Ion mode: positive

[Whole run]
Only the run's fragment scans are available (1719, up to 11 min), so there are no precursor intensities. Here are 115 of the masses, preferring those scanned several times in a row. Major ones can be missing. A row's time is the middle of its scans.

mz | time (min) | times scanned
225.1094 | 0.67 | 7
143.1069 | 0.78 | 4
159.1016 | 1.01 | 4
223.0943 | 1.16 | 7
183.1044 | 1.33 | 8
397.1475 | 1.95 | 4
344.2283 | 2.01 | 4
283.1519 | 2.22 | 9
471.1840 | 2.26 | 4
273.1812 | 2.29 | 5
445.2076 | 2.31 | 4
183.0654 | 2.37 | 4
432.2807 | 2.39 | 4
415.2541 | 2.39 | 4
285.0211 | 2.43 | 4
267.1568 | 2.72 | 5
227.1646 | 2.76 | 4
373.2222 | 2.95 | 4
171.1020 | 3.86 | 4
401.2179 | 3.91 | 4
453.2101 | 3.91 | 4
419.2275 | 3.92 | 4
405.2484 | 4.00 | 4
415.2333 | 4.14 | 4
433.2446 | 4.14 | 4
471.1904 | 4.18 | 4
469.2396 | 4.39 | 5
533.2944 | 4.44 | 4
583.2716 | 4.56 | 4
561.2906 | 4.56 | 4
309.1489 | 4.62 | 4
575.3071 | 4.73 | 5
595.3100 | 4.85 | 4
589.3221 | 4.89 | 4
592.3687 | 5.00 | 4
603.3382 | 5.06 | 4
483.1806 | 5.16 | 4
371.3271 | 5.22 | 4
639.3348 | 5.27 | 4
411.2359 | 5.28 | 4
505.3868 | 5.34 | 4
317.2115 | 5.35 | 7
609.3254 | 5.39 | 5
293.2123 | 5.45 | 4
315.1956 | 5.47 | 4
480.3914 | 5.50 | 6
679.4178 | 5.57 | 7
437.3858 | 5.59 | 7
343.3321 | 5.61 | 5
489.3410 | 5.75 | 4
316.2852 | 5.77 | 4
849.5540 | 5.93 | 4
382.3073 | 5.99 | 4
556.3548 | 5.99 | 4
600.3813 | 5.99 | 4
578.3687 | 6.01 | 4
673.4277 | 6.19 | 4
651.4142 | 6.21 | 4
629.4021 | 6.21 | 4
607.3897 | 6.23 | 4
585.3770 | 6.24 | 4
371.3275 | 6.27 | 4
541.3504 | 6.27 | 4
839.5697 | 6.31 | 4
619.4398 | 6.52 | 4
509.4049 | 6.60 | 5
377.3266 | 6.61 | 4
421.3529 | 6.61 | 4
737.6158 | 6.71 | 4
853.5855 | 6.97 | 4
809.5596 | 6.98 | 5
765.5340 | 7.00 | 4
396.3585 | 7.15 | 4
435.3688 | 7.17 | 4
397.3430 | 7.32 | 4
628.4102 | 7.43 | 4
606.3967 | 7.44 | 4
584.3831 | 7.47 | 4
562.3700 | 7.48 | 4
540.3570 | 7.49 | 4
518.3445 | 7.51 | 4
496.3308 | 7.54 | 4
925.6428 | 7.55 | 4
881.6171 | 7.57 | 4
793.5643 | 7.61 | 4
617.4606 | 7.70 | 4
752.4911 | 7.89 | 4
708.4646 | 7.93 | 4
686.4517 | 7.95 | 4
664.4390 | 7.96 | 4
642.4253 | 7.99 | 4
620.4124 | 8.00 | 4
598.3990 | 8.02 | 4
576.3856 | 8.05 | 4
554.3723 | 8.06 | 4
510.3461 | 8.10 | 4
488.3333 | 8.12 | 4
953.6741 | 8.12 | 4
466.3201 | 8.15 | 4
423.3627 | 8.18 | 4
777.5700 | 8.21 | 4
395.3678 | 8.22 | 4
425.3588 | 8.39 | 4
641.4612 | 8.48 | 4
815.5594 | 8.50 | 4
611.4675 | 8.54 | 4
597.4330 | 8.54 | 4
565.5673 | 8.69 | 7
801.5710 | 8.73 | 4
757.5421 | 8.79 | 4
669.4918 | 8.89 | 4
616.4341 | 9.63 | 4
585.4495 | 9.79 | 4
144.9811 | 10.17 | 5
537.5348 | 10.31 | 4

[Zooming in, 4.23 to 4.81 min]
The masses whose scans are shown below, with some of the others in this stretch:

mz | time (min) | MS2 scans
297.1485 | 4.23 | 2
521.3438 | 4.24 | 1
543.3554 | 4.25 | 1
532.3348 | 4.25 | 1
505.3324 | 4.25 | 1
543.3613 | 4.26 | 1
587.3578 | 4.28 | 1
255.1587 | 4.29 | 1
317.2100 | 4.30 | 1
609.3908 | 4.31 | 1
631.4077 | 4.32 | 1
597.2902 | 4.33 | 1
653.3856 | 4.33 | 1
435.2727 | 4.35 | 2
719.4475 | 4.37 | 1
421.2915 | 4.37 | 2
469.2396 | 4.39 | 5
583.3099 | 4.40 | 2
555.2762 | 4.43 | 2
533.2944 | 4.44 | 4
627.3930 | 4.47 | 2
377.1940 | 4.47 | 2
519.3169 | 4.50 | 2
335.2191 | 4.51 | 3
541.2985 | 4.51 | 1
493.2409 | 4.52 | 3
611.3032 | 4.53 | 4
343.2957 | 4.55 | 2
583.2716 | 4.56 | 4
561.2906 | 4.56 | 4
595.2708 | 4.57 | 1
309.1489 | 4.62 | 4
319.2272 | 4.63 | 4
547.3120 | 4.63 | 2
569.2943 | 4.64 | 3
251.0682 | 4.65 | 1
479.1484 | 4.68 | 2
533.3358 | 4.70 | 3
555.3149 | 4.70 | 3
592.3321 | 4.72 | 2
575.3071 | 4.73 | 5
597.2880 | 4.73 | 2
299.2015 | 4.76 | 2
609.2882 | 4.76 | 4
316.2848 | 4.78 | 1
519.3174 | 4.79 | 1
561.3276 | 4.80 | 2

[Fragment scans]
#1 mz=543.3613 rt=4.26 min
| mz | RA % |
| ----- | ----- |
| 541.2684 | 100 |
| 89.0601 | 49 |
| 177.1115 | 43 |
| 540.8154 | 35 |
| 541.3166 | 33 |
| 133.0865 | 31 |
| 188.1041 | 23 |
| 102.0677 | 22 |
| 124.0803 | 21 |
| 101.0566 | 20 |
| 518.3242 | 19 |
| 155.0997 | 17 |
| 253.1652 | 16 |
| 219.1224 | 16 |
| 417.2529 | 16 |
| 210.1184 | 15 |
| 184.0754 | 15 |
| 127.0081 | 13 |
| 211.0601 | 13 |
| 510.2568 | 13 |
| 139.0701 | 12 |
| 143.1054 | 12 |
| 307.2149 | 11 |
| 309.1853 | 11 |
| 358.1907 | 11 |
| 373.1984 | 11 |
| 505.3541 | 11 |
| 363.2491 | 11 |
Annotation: Small ions: 89.0601 C4H9O2+.

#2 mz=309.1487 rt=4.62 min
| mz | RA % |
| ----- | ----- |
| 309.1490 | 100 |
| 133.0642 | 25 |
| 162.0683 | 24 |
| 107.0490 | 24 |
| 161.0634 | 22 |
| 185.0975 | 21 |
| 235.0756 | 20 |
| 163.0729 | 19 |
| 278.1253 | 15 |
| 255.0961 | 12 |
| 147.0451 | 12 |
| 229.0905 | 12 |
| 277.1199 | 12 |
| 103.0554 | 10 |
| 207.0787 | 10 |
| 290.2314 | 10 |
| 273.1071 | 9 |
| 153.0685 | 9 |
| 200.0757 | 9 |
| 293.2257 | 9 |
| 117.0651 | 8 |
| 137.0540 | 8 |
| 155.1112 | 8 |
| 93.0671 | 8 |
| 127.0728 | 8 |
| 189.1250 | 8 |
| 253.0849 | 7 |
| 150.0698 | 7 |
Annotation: Ion formula probably C20H21O3+.

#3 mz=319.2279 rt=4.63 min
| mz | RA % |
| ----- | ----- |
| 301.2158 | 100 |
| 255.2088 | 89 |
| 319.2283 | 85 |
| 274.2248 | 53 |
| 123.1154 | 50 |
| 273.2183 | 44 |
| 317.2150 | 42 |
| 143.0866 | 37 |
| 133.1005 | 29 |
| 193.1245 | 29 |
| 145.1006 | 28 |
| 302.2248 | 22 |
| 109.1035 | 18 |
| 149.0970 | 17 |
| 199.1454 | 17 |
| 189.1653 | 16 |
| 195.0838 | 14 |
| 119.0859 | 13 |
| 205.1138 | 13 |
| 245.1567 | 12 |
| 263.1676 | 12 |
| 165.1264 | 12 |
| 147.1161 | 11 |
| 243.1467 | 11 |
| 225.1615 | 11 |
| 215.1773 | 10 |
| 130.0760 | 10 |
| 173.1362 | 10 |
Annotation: The ion is C20H31O3+. This scan alone may not settle the call.

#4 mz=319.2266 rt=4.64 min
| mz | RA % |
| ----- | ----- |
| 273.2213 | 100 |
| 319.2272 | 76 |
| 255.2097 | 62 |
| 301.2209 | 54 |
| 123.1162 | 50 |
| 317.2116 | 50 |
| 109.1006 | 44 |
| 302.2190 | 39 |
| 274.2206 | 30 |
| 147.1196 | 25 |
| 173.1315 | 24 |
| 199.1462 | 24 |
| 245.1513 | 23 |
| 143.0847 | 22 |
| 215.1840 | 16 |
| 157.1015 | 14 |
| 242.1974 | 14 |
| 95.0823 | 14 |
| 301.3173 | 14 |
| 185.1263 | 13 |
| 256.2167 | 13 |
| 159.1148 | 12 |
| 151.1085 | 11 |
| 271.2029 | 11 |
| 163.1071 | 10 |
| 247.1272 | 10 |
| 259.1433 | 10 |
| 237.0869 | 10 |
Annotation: The ion is C20H31O3+. This scan alone may not settle the call.

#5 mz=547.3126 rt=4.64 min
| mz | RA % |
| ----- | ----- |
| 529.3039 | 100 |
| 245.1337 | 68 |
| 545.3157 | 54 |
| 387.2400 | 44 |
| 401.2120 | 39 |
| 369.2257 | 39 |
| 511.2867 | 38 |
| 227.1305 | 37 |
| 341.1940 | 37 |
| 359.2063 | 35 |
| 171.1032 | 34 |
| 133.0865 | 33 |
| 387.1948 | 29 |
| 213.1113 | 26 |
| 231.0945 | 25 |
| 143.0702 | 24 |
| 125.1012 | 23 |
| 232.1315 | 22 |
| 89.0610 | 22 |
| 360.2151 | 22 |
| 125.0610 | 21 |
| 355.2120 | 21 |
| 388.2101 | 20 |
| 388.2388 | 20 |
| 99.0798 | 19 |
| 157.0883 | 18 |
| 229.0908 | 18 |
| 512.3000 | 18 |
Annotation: Precursor loses H2O to 529.3039.

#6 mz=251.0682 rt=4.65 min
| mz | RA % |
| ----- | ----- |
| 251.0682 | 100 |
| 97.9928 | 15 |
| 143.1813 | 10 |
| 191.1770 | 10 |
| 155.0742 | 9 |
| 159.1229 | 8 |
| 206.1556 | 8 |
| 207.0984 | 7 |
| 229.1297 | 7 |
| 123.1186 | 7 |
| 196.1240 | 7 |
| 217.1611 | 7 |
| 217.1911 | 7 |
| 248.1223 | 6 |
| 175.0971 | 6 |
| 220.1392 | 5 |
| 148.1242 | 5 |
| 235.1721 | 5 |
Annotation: The ion is C14H12NaO3+. This ion alone may not settle the call.

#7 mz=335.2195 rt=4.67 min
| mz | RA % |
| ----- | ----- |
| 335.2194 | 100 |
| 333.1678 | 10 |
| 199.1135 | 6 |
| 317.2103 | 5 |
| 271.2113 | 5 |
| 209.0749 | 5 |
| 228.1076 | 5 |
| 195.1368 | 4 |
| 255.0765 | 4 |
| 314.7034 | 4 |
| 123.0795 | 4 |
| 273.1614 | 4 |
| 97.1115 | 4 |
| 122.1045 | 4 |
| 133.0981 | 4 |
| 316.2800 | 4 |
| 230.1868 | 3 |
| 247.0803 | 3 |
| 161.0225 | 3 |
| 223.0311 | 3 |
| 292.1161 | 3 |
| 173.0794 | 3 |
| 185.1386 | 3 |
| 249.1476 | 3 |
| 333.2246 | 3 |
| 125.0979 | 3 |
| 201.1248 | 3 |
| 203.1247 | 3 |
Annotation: Ion formula probably C18H32NaO4+. This scan alone may not settle the call.

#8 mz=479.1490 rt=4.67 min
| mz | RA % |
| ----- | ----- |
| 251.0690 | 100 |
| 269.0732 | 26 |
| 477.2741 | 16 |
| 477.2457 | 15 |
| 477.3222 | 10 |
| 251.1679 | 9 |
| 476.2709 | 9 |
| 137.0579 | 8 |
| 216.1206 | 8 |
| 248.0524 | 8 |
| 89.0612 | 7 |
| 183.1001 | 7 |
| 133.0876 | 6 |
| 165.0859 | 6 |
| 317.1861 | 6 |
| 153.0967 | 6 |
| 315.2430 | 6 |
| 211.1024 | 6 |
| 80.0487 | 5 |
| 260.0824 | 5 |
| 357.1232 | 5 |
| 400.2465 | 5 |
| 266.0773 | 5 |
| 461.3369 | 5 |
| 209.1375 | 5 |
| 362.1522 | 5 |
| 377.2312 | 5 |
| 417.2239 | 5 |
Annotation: Ion formula probably C28H24NaO6+. This scan alone may not settle the call.
Fragment ions:
- m/z 137.0579 C6H10NaO2+
- m/z 251.0690 C14H12NaO3+

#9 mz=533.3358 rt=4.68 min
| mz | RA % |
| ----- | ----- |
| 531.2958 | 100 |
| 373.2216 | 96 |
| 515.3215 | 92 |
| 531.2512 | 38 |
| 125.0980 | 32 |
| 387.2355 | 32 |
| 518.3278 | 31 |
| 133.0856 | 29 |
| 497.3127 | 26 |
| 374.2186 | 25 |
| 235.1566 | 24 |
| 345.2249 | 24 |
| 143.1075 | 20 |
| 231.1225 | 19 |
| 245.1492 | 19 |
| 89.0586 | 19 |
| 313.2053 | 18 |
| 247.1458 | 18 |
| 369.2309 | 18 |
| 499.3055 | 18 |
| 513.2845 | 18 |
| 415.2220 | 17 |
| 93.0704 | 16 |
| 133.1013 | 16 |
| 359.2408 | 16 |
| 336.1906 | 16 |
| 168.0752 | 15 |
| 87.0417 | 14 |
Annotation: Small ions: 143.1075 C8H15O2+, 93.0704 C7H9+.

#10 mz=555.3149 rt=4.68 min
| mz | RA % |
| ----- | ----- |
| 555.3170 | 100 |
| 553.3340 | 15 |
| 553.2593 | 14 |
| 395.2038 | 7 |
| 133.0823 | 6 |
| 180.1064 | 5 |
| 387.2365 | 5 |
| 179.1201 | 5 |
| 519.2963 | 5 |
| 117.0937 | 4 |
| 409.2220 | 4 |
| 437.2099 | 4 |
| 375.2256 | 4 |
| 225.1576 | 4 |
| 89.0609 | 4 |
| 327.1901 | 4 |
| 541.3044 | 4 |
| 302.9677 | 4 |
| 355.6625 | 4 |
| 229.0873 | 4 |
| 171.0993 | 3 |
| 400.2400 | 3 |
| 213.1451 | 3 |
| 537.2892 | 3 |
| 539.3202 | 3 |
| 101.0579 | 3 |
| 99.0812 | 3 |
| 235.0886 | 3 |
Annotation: Ion formula probably C27H48NaO10+. This ion alone may not settle the call.

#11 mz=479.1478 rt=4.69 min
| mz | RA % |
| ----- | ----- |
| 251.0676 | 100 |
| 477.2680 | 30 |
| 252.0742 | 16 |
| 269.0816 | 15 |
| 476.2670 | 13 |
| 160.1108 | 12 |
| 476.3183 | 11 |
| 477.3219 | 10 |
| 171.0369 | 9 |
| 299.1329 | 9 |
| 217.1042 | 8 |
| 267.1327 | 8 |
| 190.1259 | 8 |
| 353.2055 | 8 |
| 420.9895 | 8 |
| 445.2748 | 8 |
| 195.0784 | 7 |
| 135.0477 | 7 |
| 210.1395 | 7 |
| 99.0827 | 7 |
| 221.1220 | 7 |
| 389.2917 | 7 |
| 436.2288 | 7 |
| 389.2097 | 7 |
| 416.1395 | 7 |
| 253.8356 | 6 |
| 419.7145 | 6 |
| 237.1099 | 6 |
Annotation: Ion formula probably C28H24NaO6+. This scan alone may not settle the call.
Fragment ions:
- m/z 195.0784 C12H12NaO+
- m/z 251.0676 C14H12NaO3+
- m/z 269.0816 C16H13O4+

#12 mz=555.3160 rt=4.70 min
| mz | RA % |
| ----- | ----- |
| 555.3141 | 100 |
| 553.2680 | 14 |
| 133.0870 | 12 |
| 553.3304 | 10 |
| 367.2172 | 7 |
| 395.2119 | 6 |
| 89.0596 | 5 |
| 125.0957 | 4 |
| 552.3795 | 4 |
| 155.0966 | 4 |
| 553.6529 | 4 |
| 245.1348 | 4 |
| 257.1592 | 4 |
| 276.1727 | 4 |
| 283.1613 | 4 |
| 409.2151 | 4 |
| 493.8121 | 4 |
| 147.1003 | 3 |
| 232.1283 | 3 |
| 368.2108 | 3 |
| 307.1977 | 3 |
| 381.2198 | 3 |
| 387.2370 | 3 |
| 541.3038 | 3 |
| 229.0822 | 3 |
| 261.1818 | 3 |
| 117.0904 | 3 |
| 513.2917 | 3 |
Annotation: Ion formula probably C27H48NaO10+. This ion alone may not settle the call.

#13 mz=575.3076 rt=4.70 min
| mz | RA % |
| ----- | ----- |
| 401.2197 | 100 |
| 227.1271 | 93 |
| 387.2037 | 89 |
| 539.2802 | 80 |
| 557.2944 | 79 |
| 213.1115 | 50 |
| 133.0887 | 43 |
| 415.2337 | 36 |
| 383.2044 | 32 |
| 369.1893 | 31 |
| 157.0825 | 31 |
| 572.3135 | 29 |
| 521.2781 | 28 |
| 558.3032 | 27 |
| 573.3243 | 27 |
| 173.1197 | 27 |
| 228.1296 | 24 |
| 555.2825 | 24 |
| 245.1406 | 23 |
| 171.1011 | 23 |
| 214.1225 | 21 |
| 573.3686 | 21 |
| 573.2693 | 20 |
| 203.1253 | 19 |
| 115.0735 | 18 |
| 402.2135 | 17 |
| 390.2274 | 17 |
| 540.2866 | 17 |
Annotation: Ion formula probably C28H47O12+. This scan alone may not settle the call.

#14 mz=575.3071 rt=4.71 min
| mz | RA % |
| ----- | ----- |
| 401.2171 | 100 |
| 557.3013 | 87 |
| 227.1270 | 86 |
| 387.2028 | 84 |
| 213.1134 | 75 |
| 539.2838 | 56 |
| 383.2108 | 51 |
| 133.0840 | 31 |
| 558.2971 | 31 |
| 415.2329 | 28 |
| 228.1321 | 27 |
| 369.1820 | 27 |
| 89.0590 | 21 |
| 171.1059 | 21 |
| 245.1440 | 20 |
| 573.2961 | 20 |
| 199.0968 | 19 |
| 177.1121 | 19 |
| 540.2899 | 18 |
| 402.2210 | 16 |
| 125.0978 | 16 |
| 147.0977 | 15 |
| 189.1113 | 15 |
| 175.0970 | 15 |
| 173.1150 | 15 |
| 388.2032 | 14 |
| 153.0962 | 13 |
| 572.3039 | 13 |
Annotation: Ion formula probably C28H47O12+. This scan alone may not settle the call.

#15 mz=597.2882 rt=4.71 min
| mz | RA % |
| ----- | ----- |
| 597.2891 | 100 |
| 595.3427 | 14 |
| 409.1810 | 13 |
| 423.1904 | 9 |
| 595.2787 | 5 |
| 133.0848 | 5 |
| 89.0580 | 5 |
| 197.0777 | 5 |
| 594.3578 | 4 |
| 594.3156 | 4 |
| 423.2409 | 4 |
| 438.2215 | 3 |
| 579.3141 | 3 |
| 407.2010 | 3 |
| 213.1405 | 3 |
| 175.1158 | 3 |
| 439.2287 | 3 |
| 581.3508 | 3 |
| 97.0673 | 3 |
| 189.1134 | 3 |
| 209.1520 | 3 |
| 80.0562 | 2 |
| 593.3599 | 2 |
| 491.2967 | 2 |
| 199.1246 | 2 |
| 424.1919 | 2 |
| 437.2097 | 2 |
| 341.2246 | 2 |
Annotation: Ion formula probably C28H46NaO12+. This scan alone may not settle the call.

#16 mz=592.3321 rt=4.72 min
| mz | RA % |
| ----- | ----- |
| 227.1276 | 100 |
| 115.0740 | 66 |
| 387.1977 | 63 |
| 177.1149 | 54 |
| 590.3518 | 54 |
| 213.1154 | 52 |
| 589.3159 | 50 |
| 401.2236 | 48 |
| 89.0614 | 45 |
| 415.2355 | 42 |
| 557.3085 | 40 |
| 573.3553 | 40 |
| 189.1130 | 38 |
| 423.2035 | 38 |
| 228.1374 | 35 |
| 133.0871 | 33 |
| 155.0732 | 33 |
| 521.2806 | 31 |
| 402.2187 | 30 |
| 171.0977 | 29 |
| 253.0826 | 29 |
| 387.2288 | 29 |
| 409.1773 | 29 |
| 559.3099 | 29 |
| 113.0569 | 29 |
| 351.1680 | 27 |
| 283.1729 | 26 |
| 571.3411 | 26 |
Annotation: Ion formula probably C28H50NO12+. This scan alone may not settle the call.

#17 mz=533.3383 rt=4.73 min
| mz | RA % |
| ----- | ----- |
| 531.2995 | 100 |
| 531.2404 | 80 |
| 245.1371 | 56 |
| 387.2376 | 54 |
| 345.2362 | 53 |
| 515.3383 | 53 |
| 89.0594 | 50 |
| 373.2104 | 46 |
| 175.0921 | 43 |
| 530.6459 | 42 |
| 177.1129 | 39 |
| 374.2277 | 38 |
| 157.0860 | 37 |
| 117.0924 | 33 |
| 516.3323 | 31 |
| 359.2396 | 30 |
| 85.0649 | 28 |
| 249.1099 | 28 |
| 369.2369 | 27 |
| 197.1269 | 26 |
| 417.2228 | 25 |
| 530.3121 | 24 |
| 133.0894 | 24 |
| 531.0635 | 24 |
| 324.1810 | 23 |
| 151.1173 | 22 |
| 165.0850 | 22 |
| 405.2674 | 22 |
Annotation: Small ions: 157.0860 C8H13O3+, 89.0594 C4H9O2+, 85.0649 C5H9O+.

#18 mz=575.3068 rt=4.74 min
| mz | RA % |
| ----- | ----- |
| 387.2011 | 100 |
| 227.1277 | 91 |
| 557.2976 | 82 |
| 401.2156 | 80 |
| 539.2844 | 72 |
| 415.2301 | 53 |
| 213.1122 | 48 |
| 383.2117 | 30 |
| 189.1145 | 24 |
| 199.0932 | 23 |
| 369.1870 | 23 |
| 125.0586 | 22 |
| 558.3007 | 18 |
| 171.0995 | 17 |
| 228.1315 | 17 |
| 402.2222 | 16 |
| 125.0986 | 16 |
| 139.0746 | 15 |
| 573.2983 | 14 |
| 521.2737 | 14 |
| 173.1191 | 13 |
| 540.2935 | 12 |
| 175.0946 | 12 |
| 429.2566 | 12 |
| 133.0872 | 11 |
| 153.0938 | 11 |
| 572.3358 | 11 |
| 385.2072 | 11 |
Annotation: Ion formula probably C28H47O12+. This scan alone may not settle the call.
Fragment ions:
- m/z 139.0746 C8H11O2+
- m/z 213.1122 C11H17O4+
- m/z 227.1277 C12H19O4+
- m/z 385.2072 C16H33O10+
- m/z 387.2011 C19H31O8+
- m/z 401.2156 C20H33O8+
- m/z 521.2737 C28H41O9+ loss of 3 H2O
- m/z 539.2844 C28H43O10+ loss of 2 H2O
- m/z 540.2935 C28H44O10+•
- m/z 557.2976 C28H45O11+ loss of H2O

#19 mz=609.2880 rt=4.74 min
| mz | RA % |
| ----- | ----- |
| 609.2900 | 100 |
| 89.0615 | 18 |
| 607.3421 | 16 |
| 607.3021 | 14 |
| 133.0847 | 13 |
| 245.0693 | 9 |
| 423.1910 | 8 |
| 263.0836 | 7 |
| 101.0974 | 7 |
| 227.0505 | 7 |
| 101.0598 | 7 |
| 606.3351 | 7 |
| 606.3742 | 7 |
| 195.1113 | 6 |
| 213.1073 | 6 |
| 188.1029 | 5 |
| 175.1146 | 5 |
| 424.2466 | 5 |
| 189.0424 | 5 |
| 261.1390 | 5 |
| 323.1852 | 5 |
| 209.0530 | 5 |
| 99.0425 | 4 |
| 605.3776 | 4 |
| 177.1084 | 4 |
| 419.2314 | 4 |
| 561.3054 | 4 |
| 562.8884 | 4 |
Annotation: Small ions: 101.0598 C5H9O2+.

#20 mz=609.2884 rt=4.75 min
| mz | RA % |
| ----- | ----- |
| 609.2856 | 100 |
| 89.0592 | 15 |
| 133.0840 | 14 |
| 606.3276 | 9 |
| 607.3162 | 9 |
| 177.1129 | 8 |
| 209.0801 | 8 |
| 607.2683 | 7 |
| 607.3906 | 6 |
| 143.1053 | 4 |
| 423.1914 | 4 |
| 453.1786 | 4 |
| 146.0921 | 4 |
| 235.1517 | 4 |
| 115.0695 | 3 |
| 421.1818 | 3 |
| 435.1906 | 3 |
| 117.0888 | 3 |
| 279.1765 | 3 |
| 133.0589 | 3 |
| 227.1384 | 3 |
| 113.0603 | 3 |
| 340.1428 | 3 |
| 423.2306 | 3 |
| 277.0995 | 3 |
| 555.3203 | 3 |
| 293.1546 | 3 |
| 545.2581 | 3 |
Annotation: Small ions: 146.0921 C5H12N3O2+, 113.0603 C6H9O2+, 89.0592 C4H9O2+.

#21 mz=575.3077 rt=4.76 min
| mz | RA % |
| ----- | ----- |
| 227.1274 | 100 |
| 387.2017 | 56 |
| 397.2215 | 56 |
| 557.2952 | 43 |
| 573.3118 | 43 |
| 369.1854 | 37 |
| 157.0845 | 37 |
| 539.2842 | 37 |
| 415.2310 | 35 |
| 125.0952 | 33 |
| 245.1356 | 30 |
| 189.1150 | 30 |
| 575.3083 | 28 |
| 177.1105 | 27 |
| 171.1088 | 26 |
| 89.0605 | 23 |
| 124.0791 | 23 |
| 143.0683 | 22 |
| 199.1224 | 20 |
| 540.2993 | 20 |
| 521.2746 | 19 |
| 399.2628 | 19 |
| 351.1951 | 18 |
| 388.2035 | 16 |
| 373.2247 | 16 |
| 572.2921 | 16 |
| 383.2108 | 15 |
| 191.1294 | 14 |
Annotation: Ion formula probably C28H47O12+. This scan alone may not settle the call.

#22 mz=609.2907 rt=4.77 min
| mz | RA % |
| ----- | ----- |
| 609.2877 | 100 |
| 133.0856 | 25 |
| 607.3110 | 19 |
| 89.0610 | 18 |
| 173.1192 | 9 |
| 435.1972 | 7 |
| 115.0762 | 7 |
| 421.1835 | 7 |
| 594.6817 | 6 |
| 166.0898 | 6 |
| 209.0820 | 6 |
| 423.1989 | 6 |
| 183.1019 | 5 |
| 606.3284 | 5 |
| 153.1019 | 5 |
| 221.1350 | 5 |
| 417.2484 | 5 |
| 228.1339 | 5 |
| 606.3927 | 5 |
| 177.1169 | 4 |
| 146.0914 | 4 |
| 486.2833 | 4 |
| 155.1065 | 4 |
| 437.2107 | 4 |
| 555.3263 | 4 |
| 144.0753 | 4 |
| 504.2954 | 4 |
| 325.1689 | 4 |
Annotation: Small ions: 115.0762 C6H11O2+.

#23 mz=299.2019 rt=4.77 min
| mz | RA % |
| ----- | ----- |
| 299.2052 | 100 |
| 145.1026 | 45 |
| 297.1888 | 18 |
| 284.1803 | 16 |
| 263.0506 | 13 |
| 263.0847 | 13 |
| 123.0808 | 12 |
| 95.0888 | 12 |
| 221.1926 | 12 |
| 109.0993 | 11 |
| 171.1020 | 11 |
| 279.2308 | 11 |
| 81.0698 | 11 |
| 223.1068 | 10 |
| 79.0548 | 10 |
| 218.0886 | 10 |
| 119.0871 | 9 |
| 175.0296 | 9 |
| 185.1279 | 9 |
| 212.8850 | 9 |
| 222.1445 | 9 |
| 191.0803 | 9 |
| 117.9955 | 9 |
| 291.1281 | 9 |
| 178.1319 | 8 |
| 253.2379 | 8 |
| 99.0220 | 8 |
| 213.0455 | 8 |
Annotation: Small ions: 123.0808 C8H11O+, 81.0698 C6H9+, 79.0548 C6H7+.

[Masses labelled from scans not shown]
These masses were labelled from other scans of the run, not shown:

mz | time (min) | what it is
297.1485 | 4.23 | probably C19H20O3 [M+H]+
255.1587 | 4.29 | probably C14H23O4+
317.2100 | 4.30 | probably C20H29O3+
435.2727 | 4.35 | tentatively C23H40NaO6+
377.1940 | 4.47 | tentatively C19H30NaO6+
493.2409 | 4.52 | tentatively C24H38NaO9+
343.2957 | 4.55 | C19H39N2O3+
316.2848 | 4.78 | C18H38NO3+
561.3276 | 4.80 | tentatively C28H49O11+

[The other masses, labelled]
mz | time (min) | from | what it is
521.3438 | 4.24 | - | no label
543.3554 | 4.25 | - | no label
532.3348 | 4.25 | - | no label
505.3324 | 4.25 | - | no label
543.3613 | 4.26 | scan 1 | no label
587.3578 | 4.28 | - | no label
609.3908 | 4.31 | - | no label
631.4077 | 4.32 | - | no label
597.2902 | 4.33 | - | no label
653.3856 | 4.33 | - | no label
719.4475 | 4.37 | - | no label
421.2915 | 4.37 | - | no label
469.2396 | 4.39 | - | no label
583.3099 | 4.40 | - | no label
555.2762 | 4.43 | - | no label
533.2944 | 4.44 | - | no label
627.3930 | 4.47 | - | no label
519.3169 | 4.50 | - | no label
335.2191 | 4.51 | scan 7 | tentatively C18H32NaO4+
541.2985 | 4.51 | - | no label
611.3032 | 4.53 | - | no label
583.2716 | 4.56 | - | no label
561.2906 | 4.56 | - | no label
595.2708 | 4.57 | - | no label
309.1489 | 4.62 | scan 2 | tentatively C20H21O3+
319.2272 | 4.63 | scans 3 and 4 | probably C20H31O3+
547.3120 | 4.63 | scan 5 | no label
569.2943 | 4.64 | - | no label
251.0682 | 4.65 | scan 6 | probably C14H12NaO3+
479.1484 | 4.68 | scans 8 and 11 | tentatively C28H24NaO6+
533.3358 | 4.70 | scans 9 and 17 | no label
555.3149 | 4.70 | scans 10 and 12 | tentatively C27H48NaO10+
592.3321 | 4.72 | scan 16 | tentatively C28H50NO12+
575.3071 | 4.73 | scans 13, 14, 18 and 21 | tentatively C28H47O12+
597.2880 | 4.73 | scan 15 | tentatively C28H46NaO12+
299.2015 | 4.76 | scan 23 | no label
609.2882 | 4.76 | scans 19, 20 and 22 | no label
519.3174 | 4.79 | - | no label